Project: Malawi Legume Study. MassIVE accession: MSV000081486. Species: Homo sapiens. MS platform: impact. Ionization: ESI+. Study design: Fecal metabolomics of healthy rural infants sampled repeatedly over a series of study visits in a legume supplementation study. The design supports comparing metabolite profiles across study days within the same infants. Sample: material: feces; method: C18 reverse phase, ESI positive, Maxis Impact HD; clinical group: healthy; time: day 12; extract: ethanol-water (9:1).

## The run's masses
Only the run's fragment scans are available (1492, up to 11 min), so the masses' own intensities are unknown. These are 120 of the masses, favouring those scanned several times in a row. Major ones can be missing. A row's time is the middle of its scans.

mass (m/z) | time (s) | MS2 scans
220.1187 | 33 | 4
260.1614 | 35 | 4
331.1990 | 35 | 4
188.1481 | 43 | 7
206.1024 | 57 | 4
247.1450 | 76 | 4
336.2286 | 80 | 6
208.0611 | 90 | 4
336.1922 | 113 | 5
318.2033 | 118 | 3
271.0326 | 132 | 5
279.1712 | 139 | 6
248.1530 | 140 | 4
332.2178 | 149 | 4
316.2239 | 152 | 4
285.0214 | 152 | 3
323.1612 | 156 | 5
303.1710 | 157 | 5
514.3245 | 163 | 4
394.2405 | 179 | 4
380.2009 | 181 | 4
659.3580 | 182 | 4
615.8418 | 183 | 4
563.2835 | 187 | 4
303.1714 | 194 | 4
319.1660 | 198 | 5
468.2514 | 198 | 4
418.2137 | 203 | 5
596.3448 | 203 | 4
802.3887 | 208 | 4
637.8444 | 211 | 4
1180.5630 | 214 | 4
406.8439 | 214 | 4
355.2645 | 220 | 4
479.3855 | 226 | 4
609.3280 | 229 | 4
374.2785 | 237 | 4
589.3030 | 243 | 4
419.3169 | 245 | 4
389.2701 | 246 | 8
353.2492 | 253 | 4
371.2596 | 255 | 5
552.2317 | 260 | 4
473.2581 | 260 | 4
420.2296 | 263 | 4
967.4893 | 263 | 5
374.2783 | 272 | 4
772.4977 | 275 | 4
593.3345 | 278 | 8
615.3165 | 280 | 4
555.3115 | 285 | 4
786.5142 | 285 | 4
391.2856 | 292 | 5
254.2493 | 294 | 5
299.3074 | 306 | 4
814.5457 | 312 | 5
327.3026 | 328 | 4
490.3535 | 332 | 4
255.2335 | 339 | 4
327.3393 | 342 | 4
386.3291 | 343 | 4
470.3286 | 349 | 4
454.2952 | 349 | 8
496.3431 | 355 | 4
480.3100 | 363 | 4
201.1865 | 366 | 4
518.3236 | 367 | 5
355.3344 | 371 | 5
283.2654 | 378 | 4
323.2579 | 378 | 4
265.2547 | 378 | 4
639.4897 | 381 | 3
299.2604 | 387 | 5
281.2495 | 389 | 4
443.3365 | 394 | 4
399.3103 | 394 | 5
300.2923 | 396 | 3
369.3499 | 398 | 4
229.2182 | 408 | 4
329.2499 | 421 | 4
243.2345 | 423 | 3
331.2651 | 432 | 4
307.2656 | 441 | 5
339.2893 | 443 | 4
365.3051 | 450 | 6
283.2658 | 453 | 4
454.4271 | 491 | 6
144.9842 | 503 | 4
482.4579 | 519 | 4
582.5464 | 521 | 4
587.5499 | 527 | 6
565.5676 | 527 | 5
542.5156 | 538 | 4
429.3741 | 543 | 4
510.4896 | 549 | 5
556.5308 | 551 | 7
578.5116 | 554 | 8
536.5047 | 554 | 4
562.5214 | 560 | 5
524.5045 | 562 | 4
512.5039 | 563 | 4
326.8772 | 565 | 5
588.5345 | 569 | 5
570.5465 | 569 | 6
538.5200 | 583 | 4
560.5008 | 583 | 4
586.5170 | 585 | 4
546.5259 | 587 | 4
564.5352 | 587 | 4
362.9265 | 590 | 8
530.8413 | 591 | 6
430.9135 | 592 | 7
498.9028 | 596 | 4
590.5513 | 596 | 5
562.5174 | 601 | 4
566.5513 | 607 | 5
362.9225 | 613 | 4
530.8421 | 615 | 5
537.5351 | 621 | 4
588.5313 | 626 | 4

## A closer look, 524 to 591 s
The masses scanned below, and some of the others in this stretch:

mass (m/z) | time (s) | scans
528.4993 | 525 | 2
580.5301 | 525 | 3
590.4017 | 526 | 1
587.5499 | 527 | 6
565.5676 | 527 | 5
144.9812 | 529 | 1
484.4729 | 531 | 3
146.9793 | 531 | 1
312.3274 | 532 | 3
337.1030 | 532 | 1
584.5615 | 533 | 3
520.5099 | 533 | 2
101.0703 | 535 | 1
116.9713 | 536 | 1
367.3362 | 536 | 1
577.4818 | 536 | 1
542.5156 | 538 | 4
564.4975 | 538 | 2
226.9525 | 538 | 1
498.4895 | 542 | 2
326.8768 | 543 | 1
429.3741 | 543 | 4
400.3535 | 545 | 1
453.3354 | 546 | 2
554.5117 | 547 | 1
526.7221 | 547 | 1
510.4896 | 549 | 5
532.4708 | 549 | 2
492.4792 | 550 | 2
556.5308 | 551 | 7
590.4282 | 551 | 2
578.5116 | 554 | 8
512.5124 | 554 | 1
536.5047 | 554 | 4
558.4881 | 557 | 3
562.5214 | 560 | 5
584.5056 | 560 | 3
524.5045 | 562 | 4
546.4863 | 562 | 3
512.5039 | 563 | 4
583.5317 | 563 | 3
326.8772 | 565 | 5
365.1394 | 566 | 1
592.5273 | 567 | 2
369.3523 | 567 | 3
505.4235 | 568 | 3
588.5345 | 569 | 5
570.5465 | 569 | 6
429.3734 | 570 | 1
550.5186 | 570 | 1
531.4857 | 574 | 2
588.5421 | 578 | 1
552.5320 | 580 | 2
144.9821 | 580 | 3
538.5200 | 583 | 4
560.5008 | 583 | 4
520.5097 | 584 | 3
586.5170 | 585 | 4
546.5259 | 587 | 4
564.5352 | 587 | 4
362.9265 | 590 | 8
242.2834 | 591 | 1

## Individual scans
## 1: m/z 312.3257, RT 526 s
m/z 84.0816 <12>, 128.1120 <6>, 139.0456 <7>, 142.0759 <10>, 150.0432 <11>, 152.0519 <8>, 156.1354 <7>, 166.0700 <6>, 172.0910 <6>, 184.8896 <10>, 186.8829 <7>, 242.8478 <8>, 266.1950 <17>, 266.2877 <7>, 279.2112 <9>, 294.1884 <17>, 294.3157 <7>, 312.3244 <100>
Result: Best ion formula, uncertain: C20H42NO+. This scan alone may not settle the call.

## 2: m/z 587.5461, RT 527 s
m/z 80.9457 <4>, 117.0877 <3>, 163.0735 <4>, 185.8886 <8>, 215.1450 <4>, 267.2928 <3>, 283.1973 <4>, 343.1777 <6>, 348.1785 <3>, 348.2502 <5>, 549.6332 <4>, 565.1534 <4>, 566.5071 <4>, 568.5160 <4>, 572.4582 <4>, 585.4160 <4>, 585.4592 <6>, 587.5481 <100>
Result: Best ion formula, uncertain: C36H72N2NaO2+. Another ion of the same compound would help confirm this.

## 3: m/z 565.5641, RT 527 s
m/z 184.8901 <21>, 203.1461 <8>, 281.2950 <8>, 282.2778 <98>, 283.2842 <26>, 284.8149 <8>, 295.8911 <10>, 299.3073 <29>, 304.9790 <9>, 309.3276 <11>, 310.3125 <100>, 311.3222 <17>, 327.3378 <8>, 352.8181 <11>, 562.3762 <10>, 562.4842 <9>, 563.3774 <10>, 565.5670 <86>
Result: [M+H]+ of C36H72N2O2; probably N-[2-(hexadecanoylamino)ethyl]octadecanamide, CCCCCCCCCCCCCCCCCC(=O)NCCNC(=O)CCCCCCCCCCCCCCC or a near isomer. Class: Fatty Acyls. This scan alone may not settle the call.
Fragment ions:
281.2950 C18H37N2+
282.2778 C18H36NO+
299.3073 C18H39N2O+
309.3276 C20H41N2+
310.3125 C20H40NO+
327.3378 C20H43N2O+
565.5670 C36H73N2O2+ precursor

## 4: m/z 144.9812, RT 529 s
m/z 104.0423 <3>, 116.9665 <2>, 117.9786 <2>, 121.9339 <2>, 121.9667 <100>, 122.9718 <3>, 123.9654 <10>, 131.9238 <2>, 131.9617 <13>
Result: Reads as inorganic or metal-containing ion.

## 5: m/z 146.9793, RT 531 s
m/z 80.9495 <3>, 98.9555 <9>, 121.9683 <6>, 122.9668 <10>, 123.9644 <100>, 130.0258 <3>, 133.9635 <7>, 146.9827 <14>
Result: Reads as inorganic or metal-containing ion.

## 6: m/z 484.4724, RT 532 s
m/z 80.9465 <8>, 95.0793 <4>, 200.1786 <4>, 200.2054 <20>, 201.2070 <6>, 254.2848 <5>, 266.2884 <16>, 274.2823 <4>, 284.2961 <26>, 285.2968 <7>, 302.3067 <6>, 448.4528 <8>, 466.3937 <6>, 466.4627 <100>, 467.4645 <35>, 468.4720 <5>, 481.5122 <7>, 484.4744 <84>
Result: Tentatively the lipid Cer 30:0;O2 (C30H61NO3, [M+H]+). This scan alone may not settle the call.
Fragment ions:
254.2848 C17H36N+
284.2961 C18H38NO+
302.3067 C18H40NO2+
448.4528 C30H58NO+ (2 H2O lost)
466.4627 C30H60NO2+ (H2O lost)
484.4744 C30H62NO3+ precursor

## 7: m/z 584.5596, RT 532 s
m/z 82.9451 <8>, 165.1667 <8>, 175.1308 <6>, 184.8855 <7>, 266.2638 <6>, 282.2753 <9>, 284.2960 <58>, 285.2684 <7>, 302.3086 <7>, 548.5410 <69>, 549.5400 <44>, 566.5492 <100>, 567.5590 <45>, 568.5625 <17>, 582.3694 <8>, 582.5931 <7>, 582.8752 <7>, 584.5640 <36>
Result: Tentatively the lipid Cer 36:0;O3 (C36H73NO4, [M+H]+).
Fragment ions:
284.2960 C18H38NO+
302.3086 C18H40NO2+
548.5410 C36H70NO2+ (2 H2O lost)
566.5492 C36H72NO3+ (H2O lost)
584.5640 C36H74NO4+ precursor

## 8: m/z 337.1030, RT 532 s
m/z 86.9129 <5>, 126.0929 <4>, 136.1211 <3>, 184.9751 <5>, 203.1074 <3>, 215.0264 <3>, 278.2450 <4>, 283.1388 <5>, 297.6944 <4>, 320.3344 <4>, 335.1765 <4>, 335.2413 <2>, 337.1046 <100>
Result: Best ion formula, uncertain: C18H18NaO5+. This scan alone may not settle the call.

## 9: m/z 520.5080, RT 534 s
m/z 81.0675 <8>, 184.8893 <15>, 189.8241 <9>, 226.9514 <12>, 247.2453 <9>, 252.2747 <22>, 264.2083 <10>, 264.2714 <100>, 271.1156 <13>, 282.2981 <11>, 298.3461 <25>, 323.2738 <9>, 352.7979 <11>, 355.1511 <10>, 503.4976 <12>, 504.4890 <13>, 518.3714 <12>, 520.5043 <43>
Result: The fragments point to ceramide: Cer 18:1;O2/16:0, C34H67NO3, [M+H-H2O]+.
Fragment ions:
247.2453 C18H31+
264.2714 C18H34N+
298.3461 C20H44N+

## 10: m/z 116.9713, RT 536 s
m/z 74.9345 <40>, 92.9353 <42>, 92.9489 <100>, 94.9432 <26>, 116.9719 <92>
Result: Reads as inorganic or metal-containing ion. This scan alone may not settle the call.

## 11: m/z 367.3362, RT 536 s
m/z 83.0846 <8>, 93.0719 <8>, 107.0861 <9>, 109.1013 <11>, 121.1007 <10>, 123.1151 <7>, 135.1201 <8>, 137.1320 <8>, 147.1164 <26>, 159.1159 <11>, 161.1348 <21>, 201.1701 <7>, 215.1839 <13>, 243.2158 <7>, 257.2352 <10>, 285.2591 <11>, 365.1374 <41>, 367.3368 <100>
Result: Best ion formula, uncertain: C27H43+.

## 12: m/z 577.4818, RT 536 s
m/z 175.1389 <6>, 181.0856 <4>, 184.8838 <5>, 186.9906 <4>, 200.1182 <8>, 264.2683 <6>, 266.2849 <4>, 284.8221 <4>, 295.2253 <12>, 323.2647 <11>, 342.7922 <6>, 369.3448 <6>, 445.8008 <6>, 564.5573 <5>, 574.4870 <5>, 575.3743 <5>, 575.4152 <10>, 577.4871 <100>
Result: Best ion formula, uncertain: C36H65O5+. This scan alone may not settle the call.

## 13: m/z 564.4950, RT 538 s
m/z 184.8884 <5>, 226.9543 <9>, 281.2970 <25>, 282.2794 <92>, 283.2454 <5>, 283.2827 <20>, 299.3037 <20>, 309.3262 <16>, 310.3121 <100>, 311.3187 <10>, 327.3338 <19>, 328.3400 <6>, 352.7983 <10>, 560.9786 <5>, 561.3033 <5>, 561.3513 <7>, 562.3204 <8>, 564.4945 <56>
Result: Tentatively the lipid Cer 33:0;O3 (C33H67NO4, [M+Na]+). Another ion of the same compound would help confirm this.
Fragment ions:
282.2794 C18H36NO+
283.2454 C21H31+
310.3121 C20H40NO+
564.4945 C33H67NNaO4+ precursor

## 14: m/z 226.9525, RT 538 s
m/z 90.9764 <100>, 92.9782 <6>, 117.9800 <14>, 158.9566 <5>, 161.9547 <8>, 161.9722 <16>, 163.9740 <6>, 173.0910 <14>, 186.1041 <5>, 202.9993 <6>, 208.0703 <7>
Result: Reads as salt cluster ion. This scan alone may not settle the call.

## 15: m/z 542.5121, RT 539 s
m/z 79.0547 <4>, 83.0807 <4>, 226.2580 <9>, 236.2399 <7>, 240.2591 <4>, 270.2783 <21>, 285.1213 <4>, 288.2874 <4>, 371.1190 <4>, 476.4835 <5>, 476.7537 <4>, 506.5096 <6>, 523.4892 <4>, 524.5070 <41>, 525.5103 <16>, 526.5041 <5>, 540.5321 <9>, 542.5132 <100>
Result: Elutes with scan 13, and the two masses fit one molecule, C33H67NO4, as [M+Na]+ there and [M+H]+ here. Tentatively the lipid Cer 33:0;O3 (C33H67NO4, [M+H]+). This scan alone may not settle the call.
Fragment ions:
79.0547 C6H7+
236.2399 C16H30N+
270.2783 C17H36NO+
476.4835 C32H62NO+
524.5070 C33H66NO3+ (H2O lost)
542.5132 C33H68NO4+ precursor

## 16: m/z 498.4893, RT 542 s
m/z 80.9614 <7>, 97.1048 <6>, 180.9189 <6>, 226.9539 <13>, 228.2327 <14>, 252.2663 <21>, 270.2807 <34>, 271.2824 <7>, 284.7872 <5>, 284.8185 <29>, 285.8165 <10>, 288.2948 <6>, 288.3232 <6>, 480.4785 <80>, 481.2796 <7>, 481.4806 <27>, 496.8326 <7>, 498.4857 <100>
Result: Ion C31H64NO3+, likely [M+H]+ of C31H63NO3; structure open. Class: Sphingolipids.
Fragment ions:
228.2327 C14H30NO+
270.2807 C17H36NO+
480.4785 C31H62NO2+ (H2O lost)
498.4857 C31H64NO3+ precursor

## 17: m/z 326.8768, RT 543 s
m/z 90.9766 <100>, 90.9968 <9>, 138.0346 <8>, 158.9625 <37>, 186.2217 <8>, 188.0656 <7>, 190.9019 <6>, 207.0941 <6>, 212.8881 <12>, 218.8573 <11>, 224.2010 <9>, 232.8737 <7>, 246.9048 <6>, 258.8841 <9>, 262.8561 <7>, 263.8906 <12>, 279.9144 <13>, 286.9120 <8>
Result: Reads as salt cluster ion (C2H4O4Cl2F3Na3K+). This scan alone may not settle the call.

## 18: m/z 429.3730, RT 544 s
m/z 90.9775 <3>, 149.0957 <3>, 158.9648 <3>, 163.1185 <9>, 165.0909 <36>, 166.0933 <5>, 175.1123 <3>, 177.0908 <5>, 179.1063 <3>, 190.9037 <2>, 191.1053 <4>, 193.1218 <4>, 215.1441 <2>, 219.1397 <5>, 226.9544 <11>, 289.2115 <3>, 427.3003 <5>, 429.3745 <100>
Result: Composition C29H49O2+; not identified further.
Fragment ions:
149.0957 C10H13O+
165.0909 C10H13O2+
175.1123 C12H15O+
177.0908 C11H13O2+
179.1063 C11H15O2+
193.1218 C12H17O2+
215.1441 C15H19O+
219.1397 C14H19O2+
429.3745 C29H49O2+ precursor

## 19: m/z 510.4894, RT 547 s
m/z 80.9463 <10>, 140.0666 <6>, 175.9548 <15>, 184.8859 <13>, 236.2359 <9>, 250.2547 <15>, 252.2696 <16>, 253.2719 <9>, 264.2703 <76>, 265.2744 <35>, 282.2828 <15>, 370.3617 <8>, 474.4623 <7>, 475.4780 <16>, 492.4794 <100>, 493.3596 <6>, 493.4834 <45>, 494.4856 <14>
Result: [M+H]+ of Cer 18:1;O2/14:0, C32H63NO3 (rule-based lipid annotation).
Fragment ions:
250.2547 C17H32N+
252.2696 C17H34N+
264.2703 C18H34N+
282.2828 C18H36NO+
492.4794 C32H62NO2+ (H2O lost)

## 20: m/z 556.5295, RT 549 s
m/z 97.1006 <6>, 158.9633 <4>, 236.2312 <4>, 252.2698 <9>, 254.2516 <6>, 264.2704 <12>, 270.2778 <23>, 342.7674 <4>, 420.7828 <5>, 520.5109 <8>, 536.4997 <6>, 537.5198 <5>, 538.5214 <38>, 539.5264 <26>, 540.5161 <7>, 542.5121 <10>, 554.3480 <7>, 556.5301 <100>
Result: Best ion formula, uncertain: C34H70NO4+.
Fragment ions:
97.1006 C7H13+
252.2698 C17H34N+
254.2516 C16H32NO+
264.2704 C18H34N+
270.2778 C17H36NO+
520.5109 C34H66NO2+ (2 H2O lost)
538.5214 C34H68NO3+ (H2O lost)
542.5121 C33H68NO4+ (CH2 lost)
556.5301 C34H70NO4+ precursor

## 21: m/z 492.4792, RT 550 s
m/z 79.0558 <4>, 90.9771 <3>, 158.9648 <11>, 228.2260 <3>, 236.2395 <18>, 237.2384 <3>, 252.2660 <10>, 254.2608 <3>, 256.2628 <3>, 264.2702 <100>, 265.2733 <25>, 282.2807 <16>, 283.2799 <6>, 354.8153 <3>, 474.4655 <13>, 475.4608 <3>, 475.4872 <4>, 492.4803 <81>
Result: Elutes with scan 19, and the two masses fit one molecule, C32H63NO3, as [M+H]+ there and [M+H-H2O]+ here. The ion is then C32H62NO2+.
Fragment ions:
236.2395 C16H30N+
264.2702 C18H34N+
282.2807 C18H36NO+
474.4655 C32H60NO+ (H2O lost)
492.4803 C32H62NO2+ precursor

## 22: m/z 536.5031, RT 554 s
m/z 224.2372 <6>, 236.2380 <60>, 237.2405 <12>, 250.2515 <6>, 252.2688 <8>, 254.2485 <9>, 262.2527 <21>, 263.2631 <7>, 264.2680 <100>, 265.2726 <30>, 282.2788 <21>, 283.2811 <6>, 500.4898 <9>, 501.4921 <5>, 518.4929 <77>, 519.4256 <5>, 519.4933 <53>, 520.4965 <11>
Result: Lipid: Cer 34:2;O2 (C34H65NO3, [M+H]+).
Fragment ions:
224.2372 C15H30N+
236.2380 C16H30N+
252.2688 C17H34N+
254.2485 C16H32NO+
262.2527 C18H32N+
264.2680 C18H34N+
282.2788 C18H36NO+
500.4898 C34H62NO+ (2 H2O lost)
518.4929 C34H64NO2+ (H2O lost)

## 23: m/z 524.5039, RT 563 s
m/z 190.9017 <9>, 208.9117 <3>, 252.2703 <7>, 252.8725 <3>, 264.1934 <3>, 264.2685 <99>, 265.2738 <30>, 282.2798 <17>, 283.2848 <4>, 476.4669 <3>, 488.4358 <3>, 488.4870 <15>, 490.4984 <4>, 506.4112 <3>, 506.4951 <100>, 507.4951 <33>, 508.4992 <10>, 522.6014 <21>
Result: Level 3: Cer 18:1;O2/15:0 | C33H65NO3 | [M+H]+.
Fragment ions:
252.2703 C17H34N+
264.2685 C18H34N+
282.2798 C18H36NO+
488.4870 C33H62NO+ (2 H2O lost)
506.4951 C33H64NO2+ (H2O lost)

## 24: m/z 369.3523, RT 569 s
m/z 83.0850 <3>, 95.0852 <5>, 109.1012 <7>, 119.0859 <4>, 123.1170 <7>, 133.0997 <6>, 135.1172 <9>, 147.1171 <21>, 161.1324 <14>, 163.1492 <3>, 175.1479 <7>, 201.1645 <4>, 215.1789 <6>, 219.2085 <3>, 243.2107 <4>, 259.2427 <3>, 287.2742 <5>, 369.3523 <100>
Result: Composition C27H45+; not identified further. Class: Steroids and steroid derivatives.
Fragment ions:
83.0850 C6H11+
95.0852 C7H11+
109.1012 C8H13+
119.0859 C9H11+
123.1170 C9H15+
135.1172 C10H15+
147.1171 C11H15+
161.1324 C12H17+
163.1492 C12H19+
175.1479 C13H19+
201.1645 C15H21+
215.1789 C16H23+
243.2107 C18H27+
259.2427 C19H31+
287.2742 C21H35+ (C6H10 lost)
369.3523 C27H45+ precursor

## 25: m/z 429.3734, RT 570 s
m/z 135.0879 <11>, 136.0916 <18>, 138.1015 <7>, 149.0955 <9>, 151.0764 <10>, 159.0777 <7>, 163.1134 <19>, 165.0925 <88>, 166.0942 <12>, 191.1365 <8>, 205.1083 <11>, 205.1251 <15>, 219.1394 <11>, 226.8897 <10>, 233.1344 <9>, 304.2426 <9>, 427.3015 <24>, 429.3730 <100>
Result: Composition C29H49O2+; not identified further.
Fragment ions:
149.0955 C10H13O+
151.0764 C9H11O2+
163.1134 C11H15O+
165.0925 C10H13O2+
205.1251 C13H17O2+
219.1394 C14H19O2+
429.3730 C29H49O2+ precursor

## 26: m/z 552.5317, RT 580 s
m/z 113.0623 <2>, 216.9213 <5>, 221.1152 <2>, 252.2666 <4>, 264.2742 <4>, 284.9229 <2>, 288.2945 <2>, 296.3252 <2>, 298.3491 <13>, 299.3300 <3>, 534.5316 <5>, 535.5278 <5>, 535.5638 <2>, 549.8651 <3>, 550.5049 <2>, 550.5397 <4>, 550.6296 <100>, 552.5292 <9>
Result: Best ion formula, uncertain: C35H70NO3+. This scan alone may not settle the call. Some main peaks are unassigned, so the spectrum may be mixed.

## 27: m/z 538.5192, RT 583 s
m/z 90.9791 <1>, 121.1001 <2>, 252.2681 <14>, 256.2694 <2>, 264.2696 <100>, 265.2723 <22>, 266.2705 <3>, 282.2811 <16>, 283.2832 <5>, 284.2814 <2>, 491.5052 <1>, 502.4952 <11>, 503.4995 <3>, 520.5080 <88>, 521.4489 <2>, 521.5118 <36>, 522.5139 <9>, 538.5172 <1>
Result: Level 3: Cer 18:1;O2/16:0 | C34H67NO3 | [M+H]+.
Fragment ions:
252.2681 C17H34N+
264.2696 C18H34N+
282.2811 C18H36NO+
520.5080 C34H66NO2+ (H2O lost)
538.5172 C34H68NO3+ precursor

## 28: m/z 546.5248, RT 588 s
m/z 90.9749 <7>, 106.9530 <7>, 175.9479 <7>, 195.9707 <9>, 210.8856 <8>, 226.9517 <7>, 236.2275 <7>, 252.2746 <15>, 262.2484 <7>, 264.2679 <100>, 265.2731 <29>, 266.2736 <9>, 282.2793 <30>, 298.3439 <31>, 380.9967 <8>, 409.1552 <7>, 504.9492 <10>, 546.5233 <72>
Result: Composition C36H68NO2+; not identified further. Class: Sphingolipids.
Fragment ions:
264.2679 C18H34N+
282.2793 C18H36NO+
546.5233 C36H68NO2+ precursor

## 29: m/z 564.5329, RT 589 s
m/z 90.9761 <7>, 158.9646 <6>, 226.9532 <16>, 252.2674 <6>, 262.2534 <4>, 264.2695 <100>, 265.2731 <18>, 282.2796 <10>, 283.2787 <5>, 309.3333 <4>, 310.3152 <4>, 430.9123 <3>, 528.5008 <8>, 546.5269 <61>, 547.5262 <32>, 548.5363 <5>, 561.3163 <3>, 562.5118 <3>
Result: Ion C36H70NO3+, likely [M+H]+ of C36H69NO3; structure open.
Fragment ions:
252.2674 C17H34N+
262.2534 C18H32N+
264.2695 C18H34N+
282.2796 C18H36NO+
546.5269 C36H68NO2+ (H2O lost)

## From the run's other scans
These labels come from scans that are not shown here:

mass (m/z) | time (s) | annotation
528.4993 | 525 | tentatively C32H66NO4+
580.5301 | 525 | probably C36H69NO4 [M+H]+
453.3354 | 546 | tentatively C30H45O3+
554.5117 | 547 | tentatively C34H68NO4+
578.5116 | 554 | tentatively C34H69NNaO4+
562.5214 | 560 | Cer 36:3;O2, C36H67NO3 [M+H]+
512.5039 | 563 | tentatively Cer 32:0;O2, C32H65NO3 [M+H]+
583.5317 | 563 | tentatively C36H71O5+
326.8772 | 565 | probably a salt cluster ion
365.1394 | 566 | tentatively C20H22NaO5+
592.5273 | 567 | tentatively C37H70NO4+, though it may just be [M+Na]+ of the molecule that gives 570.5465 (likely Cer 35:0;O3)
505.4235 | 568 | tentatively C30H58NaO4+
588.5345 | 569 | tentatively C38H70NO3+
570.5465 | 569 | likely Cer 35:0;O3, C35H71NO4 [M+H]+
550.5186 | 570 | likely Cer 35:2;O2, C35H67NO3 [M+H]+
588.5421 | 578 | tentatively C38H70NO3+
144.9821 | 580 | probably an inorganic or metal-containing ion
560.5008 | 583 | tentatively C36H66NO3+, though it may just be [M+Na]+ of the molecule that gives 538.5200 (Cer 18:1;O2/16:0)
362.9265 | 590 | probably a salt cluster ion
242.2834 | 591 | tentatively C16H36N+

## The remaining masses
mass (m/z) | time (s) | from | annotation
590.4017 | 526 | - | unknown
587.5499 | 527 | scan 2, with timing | probably [M+Na]+ of the molecule that gives 565.5676 (likely N-[2-(hexadecanoylamino)ethyl]octadecanamide or an isomer), usually a lab contaminant
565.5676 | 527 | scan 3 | likely N-[2-(hexadecanoylamino)ethyl]octadecanamide or an isomer, C36H72N2O2 [M+H]+, usually a lab contaminant
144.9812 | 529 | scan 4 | probably an inorganic or metal-containing ion
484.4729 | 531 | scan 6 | tentatively Cer 30:0;O2, C30H61NO3 [M+H]+
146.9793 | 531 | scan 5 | probably an inorganic or metal-containing ion
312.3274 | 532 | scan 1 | tentatively C20H42NO+
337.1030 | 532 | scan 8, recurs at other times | tentatively C18H18NaO5+ (perhaps background, or a peak's tail)
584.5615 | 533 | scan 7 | tentatively Cer 36:0;O3, C36H73NO4 [M+H]+
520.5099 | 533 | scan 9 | Cer 18:1;O2/16:0, C34H67NO3 [M+H-H2O]+
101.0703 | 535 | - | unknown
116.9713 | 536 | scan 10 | probably an inorganic or metal-containing ion
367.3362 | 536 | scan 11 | tentatively C27H43+
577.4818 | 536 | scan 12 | tentatively C36H65O5+
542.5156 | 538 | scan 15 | tentatively Cer 33:0;O3, C33H67NO4 [M+H]+
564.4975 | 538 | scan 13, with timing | probably [M+Na]+ of the molecule that gives 542.5156 (tentatively Cer 33:0;O3)
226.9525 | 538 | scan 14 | probably a salt cluster ion
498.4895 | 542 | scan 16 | probably C31H63NO3 [M+H]+
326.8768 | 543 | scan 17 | probably a salt cluster ion
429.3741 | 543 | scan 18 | C29H49O2+
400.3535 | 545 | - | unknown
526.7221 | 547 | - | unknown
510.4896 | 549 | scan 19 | Cer 18:1;O2/14:0, C32H63NO3 [M+H]+
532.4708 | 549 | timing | probably [M+Na]+ of the molecule that gives 510.4896 (Cer 18:1;O2/14:0)
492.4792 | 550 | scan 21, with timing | probably [M+H-H2O]+ of the molecule that gives 510.4896 (Cer 18:1;O2/14:0)
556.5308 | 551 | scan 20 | tentatively C34H70NO4+
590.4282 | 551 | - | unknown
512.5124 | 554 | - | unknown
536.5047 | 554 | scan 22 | Cer 34:2;O2, C34H65NO3 [M+H]+
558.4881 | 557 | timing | probably [M+Na]+ of the molecule that gives 536.5047 (Cer 34:2;O2)
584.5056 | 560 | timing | probably [M+Na]+ of the molecule that gives 562.5214 (Cer 36:3;O2)
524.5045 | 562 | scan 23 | Cer 18:1;O2/15:0, C33H65NO3 [M+H]+
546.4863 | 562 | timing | probably [M+Na]+ of the molecule that gives 524.5045 (Cer 18:1;O2/15:0)
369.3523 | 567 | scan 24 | C27H45+
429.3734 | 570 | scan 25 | C29H49O2+
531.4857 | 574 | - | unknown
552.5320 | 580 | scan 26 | tentatively C35H70NO3+ (the spectrum may be mixed)
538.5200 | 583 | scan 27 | Cer 18:1;O2/16:0, C34H67NO3 [M+H]+
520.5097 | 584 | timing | probably [M+H-H2O]+ of the molecule that gives 538.5200 (Cer 18:1;O2/16:0)
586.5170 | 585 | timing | probably [M+Na]+ of the molecule that gives 564.5352 (C36H69NO3)
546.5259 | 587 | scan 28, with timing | probably [M+H-H2O]+ of the molecule that gives 564.5352 (C36H69NO3)
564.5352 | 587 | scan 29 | probably C36H69NO3 [M+H]+

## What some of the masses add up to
- At 527 s, 2 masses probably come from one molecule, likely N-[2-(hexadecanoylamino)ethyl]octadecanamide or an isomer (C36H72N2O2), usually a lab contaminant: 565.5676 [M+H]+ and 587.5499 [M+Na]+.
- At 538 s, 2 masses probably come from one molecule, tentatively Cer 33:0;O3 (C33H67NO4): 542.5156 [M+H]+ and 564.4975 [M+Na]+.
- At 549 s, 3 masses probably come from one molecule, Cer 18:1;O2/14:0 (C32H63NO3): 510.4896 [M+H]+, 532.4708 [M+Na]+ and 492.4792 [M+H-H2O]+.
- At 554 s, 2 masses probably come from one molecule, Cer 34:2;O2 (C34H65NO3): 536.5047 [M+H]+ and 558.4881 [M+Na]+.
- At 560 s, 2 masses probably come from one molecule, Cer 36:3;O2 (C36H67NO3): 562.5214 [M+H]+ and 584.5056 [M+Na]+.
- At 562 s, 2 masses probably come from one molecule, Cer 18:1;O2/15:0 (C33H65NO3): 524.5045 [M+H]+ and 546.4863 [M+Na]+.
- At 583 s, 2 masses probably come from one molecule, Cer 18:1;O2/16:0 (C34H67NO3): 538.5200 [M+H]+ and 520.5097 [M+H-H2O]+.
- At 587 s, 3 masses probably come from one molecule, C36H69NO3: 564.5352 [M+H]+, 586.5170 [M+Na]+ and 546.5259 [M+H-H2O]+.